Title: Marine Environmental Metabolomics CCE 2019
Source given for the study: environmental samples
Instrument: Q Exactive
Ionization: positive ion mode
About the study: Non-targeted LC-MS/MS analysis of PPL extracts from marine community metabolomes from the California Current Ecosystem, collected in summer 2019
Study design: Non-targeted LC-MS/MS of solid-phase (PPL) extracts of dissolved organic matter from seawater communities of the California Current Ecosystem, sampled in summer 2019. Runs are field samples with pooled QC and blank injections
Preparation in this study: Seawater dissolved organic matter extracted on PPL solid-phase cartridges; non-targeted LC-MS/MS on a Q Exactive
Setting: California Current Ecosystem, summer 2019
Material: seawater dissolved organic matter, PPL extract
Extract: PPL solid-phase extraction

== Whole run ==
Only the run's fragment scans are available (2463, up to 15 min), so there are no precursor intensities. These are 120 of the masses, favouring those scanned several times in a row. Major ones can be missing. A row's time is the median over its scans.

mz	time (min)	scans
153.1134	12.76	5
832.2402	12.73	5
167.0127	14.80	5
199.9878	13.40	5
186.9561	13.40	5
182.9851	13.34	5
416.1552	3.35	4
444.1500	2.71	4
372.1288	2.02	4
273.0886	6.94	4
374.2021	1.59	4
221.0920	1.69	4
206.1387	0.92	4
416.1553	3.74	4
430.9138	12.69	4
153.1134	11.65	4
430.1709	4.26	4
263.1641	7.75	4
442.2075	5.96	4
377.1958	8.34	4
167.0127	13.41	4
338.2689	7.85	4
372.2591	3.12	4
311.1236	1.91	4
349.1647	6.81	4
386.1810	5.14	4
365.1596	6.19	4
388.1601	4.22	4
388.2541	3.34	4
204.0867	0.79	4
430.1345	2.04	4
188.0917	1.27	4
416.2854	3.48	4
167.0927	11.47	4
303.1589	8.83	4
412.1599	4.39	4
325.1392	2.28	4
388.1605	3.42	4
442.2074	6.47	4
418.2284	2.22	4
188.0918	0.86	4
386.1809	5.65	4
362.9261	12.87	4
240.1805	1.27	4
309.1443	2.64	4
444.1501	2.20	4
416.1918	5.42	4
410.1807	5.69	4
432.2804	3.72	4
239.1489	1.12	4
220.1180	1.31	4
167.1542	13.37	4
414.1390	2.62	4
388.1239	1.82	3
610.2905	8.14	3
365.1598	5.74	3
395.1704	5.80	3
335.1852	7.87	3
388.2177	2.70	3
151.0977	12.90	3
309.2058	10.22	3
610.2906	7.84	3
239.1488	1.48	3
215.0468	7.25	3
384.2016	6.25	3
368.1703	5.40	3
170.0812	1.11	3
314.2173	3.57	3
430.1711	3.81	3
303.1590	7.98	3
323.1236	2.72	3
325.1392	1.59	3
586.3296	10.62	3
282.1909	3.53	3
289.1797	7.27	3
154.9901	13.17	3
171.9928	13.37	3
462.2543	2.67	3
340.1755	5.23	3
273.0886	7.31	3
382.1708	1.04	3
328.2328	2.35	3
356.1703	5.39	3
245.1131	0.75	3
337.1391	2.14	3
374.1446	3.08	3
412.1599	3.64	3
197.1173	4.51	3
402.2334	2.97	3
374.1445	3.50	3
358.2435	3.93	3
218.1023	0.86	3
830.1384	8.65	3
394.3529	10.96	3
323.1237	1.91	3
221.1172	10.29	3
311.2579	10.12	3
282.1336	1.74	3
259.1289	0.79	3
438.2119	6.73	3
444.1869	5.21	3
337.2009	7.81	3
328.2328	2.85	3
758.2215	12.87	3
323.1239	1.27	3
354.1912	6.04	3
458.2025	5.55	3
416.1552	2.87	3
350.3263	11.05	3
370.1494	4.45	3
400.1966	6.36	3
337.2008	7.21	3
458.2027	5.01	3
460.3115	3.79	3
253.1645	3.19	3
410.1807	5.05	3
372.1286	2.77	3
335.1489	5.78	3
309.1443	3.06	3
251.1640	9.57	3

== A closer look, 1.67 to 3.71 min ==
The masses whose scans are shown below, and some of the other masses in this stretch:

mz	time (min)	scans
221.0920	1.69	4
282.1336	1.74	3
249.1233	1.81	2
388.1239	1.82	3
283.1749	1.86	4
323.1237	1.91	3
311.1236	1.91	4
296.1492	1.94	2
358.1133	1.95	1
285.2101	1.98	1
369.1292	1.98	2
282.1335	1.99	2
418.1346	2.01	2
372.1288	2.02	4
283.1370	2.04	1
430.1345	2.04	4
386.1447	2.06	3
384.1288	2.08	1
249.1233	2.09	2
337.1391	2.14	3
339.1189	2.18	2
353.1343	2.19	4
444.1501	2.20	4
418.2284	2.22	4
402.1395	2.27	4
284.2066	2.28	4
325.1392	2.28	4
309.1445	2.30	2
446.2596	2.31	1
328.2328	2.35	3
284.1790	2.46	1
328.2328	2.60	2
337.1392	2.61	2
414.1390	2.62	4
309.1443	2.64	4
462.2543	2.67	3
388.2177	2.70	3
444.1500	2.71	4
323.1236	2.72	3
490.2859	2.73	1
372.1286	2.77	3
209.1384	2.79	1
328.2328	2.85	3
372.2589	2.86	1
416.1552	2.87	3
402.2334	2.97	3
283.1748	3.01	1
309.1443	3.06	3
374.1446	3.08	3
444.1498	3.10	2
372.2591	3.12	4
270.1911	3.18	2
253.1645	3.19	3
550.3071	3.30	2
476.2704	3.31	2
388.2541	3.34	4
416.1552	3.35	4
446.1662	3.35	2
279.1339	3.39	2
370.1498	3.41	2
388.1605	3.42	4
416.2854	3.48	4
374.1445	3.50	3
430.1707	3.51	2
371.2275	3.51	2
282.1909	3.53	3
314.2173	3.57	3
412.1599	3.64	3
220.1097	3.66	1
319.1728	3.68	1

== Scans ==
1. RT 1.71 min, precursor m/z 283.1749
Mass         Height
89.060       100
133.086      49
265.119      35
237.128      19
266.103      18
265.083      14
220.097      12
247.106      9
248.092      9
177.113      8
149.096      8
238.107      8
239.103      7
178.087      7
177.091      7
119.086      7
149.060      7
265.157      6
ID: Low-mass fragments fit 149.096 C10H13O+, 133.086 C6H13O3+, 119.086 C9H11+, 89.060 C4H9O2+. Commonly read as 133.086 (polyethylene glycol unit), 89.060 (polyethylene glycol unit), though other structures fit. No confident formula. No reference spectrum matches.

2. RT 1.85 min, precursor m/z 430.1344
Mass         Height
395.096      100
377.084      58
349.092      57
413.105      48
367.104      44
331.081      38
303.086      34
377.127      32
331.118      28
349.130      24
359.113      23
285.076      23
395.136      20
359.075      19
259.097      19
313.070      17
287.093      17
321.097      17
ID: Ion C18H24NO11+, likely [M+NH4]+ of C18H20O11; structure open.

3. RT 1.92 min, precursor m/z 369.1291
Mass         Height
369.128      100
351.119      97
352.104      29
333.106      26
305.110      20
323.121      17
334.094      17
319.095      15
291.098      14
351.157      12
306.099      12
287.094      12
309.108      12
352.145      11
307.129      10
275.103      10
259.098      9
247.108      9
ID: Ion C16H21N2O8+, likely [M+H]+ of C16H20N2O8; structure open. This scan alone may not settle the call. Estimated probability 0.79.
Peak formulas, by exact mass:
  247.108 C13H15N2O3+
  259.098 C15H15O4+
  275.103 C14H15N2O4+ loss of C2H6O4
  291.098 C14H15N2O5+ loss of C2H6O3
  306.099 C15H16NO6+ loss of CH5NO2
  307.129 C15H19N2O5+ loss of CH2O3
  309.108 C14H17N2O6+ loss of C2H4O2
  334.094 C16H16NO7+ loss of H2O + NH3
  351.119 C16H19N2O7+ loss of H2O
  352.104 C16H18NO8+ loss of NH3
  369.128 C16H21N2O8+ precursor

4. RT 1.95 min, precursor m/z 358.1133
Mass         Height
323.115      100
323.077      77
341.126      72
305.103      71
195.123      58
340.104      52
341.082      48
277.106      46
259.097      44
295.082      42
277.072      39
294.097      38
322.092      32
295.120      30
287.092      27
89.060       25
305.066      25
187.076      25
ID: Tentative composition C15H20NO9+. Estimated probability 0.76.
Peak formulas, by exact mass:
  89.060 C4H9O2+
  187.076 C12H11O2+
  277.072 C14H13O6+
  294.097 C14H16NO6+ loss of CH2O2 + H2O
  295.082 C14H15O7+ loss of CH5NO2
  305.066 C15H13O7+ loss of 2 H2O + NH3
  322.092 C15H16NO7+ loss of 2 H2O
  323.077 C15H15O8+ loss of H2O + NH3
  340.104 C15H18NO8+ loss of H2O

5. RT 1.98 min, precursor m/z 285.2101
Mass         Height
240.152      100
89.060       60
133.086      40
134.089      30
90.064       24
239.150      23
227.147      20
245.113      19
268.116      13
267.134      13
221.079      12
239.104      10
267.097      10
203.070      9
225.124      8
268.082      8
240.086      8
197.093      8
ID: The ion is C12H30NO6+. What was isolated is the M+1 isotope of that ion.

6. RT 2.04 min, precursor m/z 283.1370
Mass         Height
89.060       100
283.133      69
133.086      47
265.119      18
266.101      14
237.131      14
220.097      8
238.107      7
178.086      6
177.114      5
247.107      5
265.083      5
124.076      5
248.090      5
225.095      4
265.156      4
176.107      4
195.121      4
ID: The ion is C14H20NO5+. What was isolated is the M+1 isotope of that ion. Estimated probability 0.96.

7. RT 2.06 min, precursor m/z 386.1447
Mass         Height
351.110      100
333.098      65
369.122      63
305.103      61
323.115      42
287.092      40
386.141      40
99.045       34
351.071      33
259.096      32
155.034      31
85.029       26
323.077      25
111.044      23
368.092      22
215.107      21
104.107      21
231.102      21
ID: The ion is C17H24NO9+. Estimated probability 1.00.
Peak formulas, by exact mass:
  85.029 C4H5O2+
  99.045 C5H7O2+
  111.044 C6H7O2+
  155.034 C7H7O4+
  215.107 C14H15O2+
  231.102 C14H15O3+
  259.096 C15H15O4+
  287.092 C16H15O5+
  305.103 C16H17O6+
  323.077 C15H15O8+
  333.098 C17H17O7+ loss of 2 H2O + NH3
  386.141 C17H24NO9+ precursor

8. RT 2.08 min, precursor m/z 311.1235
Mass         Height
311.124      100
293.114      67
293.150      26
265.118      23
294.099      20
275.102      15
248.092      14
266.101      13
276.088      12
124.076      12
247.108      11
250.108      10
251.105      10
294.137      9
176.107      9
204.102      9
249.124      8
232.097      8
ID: Ion C14H19N2O6+, likely [M+H]+ of C14H18N2O6; structure open. Estimated probability 0.86.
Peak formulas, by exact mass:
  124.076 C7H10NO+
  176.107 C11H14NO+
  204.102 C12H14NO2+
  232.097 C13H14NO3+ loss of CH5NO3
  247.108 C13H15N2O3+ loss of CH2O2 + H2O
  248.092 C13H14NO4+ loss of CH5NO2
  249.124 C13H17N2O3+ loss of CH2O3
  250.108 C13H16NO4+ loss of CH3NO2
  265.118 C13H17N2O4+ loss of CH2O2
  276.088 C14H14NO5+ loss of H2O + NH3
  293.114 C14H17N2O5+ loss of H2O
  294.099 C14H16NO6+ loss of NH3
  311.124 C14H19N2O6+ precursor

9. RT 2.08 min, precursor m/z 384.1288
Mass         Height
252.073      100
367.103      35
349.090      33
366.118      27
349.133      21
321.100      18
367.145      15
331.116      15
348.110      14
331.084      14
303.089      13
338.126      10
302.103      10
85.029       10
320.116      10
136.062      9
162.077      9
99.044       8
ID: The ion is C17H22NO9+.

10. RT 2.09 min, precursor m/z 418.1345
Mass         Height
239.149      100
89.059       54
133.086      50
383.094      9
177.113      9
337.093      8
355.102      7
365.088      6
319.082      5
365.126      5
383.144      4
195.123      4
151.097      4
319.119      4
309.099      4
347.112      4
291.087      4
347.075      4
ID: Tentative composition C17H24NO11+. This scan alone may not settle the call. Estimated probability 0.83.
Peak formulas, by exact mass:
  89.059 C4H9O2+
  133.086 C6H13O3+
  151.097 C6H15O4+
  177.113 C8H17O4+
  195.123 C8H19O5+
  319.082 C16H15O7+
  337.093 C16H17O8+
  355.102 C16H19O9+ loss of CH5NO2
  365.088 C17H17O9+ loss of 2 H2O + NH3

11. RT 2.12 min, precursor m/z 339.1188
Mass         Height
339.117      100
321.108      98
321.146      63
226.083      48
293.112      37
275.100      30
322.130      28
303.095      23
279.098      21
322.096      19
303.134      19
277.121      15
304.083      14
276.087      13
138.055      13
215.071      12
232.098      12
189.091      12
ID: The ion is C15H19N2O7+. This scan alone may not settle the call.

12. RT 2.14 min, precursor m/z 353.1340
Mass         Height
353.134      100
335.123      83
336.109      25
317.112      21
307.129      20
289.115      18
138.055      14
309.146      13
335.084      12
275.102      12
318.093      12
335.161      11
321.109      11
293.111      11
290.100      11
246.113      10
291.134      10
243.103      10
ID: Tentative composition C16H21N2O7+.

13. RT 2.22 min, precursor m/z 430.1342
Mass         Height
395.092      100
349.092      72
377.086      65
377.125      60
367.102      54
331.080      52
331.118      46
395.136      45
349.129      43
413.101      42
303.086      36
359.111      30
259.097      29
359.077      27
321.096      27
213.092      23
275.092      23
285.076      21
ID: Ion C18H24NO11+, likely [M+NH4]+ of C18H20O11; structure open.

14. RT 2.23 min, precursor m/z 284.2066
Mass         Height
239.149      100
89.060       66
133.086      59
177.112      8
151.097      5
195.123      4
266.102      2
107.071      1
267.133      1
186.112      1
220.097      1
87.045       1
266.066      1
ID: Tentatively 3,6,9,12,15-Pentaoxaheptadecan-1-ol, CCOCCOCCOCCOCCOCCO (C12H26O6, [M+NH4]+). Estimated probability 0.55. Class: Organooxygen compounds.
Peak formulas, by exact mass:
  89.060 C4H9O2+
  133.086 C6H13O3+
  151.097 C6H15O4+
  195.123 C8H19O5+ loss of C4H11NO
  239.149 C10H23O6+ loss of C2H7N
Chance of each structure for C12H26O6 [M+NH4]+:
  55% 3,6,9,12,15-Pentaoxaheptadecan-1-ol, CCOCCOCCOCCOCCOCCO
  45% something else

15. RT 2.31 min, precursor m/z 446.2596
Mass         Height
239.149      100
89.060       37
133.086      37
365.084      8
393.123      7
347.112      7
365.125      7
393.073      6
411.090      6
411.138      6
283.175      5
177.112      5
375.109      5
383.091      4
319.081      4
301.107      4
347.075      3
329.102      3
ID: Low-mass fragments fit 133.086 C6H13O3+, 89.060 C4H9O2+. Commonly read as 133.086 (polyethylene glycol unit), 89.060 (polyethylene glycol unit), though other structures fit. Ranked ion formulas (unconfirmed): C18H40NO11+, score 0.25. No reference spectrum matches.

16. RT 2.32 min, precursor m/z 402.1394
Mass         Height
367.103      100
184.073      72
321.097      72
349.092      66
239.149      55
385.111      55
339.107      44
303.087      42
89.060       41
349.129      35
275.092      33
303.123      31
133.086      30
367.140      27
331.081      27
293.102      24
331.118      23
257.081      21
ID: Mass differences fit H2O + NH3 to 367.103. Low-mass fragments fit 133.086 C6H13O3+, 89.060 C4H9O2+. Commonly read as 133.086 (polyethylene glycol unit), 89.060 (polyethylene glycol unit), though other structures fit. No confident formula. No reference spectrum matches.

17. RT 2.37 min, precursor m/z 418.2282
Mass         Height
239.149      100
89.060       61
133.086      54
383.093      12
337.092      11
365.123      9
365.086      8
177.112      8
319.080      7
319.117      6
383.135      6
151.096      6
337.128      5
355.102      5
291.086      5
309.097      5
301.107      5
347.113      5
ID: Low-mass fragments fit 133.086 C6H13O3+, 89.060 C4H9O2+. Commonly read as 133.086 (polyethylene glycol unit), 89.060 (polyethylene glycol unit), though other structures fit. Ranked ion formulas (unconfirmed): C16H36NO11+, score 0.23. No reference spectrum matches.

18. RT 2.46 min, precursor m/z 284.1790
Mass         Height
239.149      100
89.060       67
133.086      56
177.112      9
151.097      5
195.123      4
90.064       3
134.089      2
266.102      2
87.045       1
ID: No confident formula. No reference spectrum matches.

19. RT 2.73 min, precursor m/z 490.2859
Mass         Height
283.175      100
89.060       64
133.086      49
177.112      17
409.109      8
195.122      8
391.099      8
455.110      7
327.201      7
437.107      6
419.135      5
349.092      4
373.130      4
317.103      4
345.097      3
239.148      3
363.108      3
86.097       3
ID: Tentative composition C20H44NO12+. The call may need more than this one scan. Estimated probability 0.56.
Peak formulas, by exact mass:
  89.060 C4H9O2+
  133.086 C6H13O3+
  177.112 C8H17O4+
  195.122 C8H19O5+
  283.175 C12H27O7+

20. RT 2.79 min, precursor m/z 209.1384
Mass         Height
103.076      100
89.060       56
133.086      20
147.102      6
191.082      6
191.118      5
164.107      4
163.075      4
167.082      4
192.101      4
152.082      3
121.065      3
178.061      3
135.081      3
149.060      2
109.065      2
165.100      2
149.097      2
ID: Likely COCCOCCOCCOCCO (C9H20O5, [M+H]+). Estimated probability 0.80. Class: Organooxygen compounds.
Peak formulas, by exact mass:
  89.060 C4H9O2+
  103.076 C5H11O2+ (*CCOCCOC)
  133.086 C6H13O3+ loss of C3H8O2
  147.102 C7H15O3+ (*CCOCCOCCOC)
Chance of each structure for C9H20O5 [M+H]+:
  80% COCCOCCOCCOCCO
  20% something else

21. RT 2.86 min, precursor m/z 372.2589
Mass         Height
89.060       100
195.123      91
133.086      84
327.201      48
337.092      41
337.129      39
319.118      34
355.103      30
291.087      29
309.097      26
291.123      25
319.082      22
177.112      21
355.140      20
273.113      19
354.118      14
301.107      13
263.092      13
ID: Tentative composition C16H38NO8+. The call may need more than this one scan. Much of the strong signal is not assigned to this ion.

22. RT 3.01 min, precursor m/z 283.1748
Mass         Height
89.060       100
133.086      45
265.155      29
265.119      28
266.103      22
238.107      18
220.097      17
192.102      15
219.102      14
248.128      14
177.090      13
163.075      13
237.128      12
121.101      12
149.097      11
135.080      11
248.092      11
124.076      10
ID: Low-mass fragments fit 149.097 C10H13O+, 133.086 C6H13O3+, 124.076 C7H10NO+, 89.060 C4H9O2+. Commonly read as 133.086 (polyethylene glycol unit), 89.060 (polyethylene glycol unit), though other structures fit. Ranked ion formulas (unconfirmed): C12H27O7+, score 0.17. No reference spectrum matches.

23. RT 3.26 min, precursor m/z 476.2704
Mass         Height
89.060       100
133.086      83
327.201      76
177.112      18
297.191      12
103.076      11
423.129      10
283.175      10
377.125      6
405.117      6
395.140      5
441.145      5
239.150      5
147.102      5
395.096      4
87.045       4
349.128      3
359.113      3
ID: Ion C19H42NO12+, likely [M+NH4]+ of C19H38O12; structure open. Estimated probability 0.76.
Peak formulas, by exact mass:
  89.060 C4H9O2+
  103.076 C5H11O2+
  133.086 C6H13O3+
  147.102 C7H15O3+
  177.112 C8H17O4+
  239.150 C10H23O6+
  297.191 C13H29O7+
  327.201 C14H31O8+
Chance of each structure for C19H38O12 [M+NH4]+:
  14% OCCOCCOCCOCCOCCOCCOCCOC1OCC(O)C(O)C1O (in silico)
  3% OCCOCCOCCOCCOCCOCCOCCOC1OC(CO)C(O)C1O (in silico)
  83% something else

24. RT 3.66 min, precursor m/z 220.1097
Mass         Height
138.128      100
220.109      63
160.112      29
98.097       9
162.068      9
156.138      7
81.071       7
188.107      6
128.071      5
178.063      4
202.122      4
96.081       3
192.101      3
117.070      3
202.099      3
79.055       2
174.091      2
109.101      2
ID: Low-mass fragments fit 156.138 C9H18NO+, 138.128 C9H16N+, 128.071 C6H10NO2+, 98.097 C6H12N+, 81.071 C6H9+. Ranked ion formulas (unconfirmed): C9H19NO3P+, score 0.13. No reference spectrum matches.

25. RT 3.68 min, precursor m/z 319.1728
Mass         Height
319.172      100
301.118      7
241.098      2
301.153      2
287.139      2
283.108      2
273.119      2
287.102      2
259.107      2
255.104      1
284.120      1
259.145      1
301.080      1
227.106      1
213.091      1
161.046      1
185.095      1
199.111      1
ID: The ion is C13H28NaO7+. Another ion of the same compound would help confirm this.

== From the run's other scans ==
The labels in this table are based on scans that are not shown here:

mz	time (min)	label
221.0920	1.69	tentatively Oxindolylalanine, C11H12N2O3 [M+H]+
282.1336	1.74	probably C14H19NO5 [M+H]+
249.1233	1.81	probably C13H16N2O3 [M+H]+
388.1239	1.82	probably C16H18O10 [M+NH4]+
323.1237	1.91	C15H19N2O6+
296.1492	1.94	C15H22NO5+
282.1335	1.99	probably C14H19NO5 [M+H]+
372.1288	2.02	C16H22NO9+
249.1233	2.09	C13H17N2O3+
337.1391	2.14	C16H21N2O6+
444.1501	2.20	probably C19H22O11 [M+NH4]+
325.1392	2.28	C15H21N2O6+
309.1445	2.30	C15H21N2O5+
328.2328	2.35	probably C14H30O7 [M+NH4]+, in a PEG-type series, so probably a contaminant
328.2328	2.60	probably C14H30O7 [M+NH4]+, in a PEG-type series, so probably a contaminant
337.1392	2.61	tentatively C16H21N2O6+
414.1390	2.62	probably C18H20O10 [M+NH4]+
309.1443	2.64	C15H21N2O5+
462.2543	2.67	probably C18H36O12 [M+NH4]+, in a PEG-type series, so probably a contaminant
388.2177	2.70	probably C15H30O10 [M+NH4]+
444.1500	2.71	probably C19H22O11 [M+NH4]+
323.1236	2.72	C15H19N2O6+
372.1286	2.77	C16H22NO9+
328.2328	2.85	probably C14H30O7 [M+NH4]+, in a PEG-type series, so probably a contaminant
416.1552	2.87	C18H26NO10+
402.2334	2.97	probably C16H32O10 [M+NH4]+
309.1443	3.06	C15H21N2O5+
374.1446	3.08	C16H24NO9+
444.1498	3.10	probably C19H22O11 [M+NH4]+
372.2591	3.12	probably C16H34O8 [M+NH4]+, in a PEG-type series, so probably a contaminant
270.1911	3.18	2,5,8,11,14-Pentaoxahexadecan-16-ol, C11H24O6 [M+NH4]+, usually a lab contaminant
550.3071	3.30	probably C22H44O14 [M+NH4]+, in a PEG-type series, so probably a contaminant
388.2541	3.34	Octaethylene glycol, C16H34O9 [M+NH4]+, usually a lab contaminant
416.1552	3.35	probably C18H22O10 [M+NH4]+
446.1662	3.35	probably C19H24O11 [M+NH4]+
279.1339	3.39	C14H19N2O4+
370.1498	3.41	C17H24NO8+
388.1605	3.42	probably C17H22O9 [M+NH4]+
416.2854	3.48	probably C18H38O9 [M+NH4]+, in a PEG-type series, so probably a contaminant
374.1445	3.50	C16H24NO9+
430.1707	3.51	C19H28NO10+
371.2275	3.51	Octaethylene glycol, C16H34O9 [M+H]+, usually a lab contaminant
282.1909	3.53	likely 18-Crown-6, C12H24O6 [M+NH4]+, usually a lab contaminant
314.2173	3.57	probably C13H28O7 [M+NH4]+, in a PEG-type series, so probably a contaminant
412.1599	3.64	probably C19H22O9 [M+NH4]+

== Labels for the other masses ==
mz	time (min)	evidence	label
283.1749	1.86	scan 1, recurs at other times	not assigned (perhaps background, or a peak's tail)
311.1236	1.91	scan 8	probably C14H18N2O6 [M+H]+
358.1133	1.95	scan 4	tentatively C15H20NO9+
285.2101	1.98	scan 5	perhaps an isotope peak of C12H30NO6+
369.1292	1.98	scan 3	probably C16H20N2O8 [M+H]+
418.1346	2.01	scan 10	tentatively C17H24NO11+
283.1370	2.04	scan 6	perhaps an isotope peak of C14H20NO5+
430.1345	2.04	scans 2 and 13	probably C18H20O11 [M+NH4]+
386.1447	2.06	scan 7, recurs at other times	C17H24NO9+ (perhaps background, or a peak's tail)
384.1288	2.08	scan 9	probably C17H22NO9+
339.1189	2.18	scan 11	probably C15H19N2O7+
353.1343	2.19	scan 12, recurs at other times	tentatively C16H21N2O7+ (perhaps background, or a peak's tail)
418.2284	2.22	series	probably an ethoxylated polymer, in a series with steps of C2H4O
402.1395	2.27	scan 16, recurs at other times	not assigned (perhaps background, or a peak's tail)
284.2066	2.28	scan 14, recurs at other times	tentatively 3,6,9,12,15-Pentaoxaheptadecan-1-ol, C12H26O6 [M+NH4]+, usually a lab contaminant (perhaps background, or a peak's tail)
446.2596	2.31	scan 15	not assigned
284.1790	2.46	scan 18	not assigned
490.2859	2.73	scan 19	tentatively C20H44NO12+
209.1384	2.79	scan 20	likely COCCOCCOCCOCCO, C9H20O5 [M+H]+, usually a lab contaminant
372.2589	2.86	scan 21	tentatively C16H38NO8+ (the spectrum may be mixed), in a PEG-type series, so probably a contaminant
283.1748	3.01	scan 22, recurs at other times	not assigned (perhaps background, or a peak's tail)
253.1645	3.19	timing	probably [M+H]+ of the molecule that gives 270.1911 (2,5,8,11,14-Pentaoxahexadecan-16-ol), usually a lab contaminant
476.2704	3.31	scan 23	probably C19H38O12 [M+NH4]+
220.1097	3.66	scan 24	not assigned
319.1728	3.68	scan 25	probably C13H28NaO7+

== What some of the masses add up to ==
- At 3.18 min, 2 masses probably come from one molecule, 2,5,8,11,14-Pentaoxahexadecan-16-ol (C11H24O6), usually a lab contaminant: 270.1911 [M+NH4]+ and 253.1645 [M+H]+.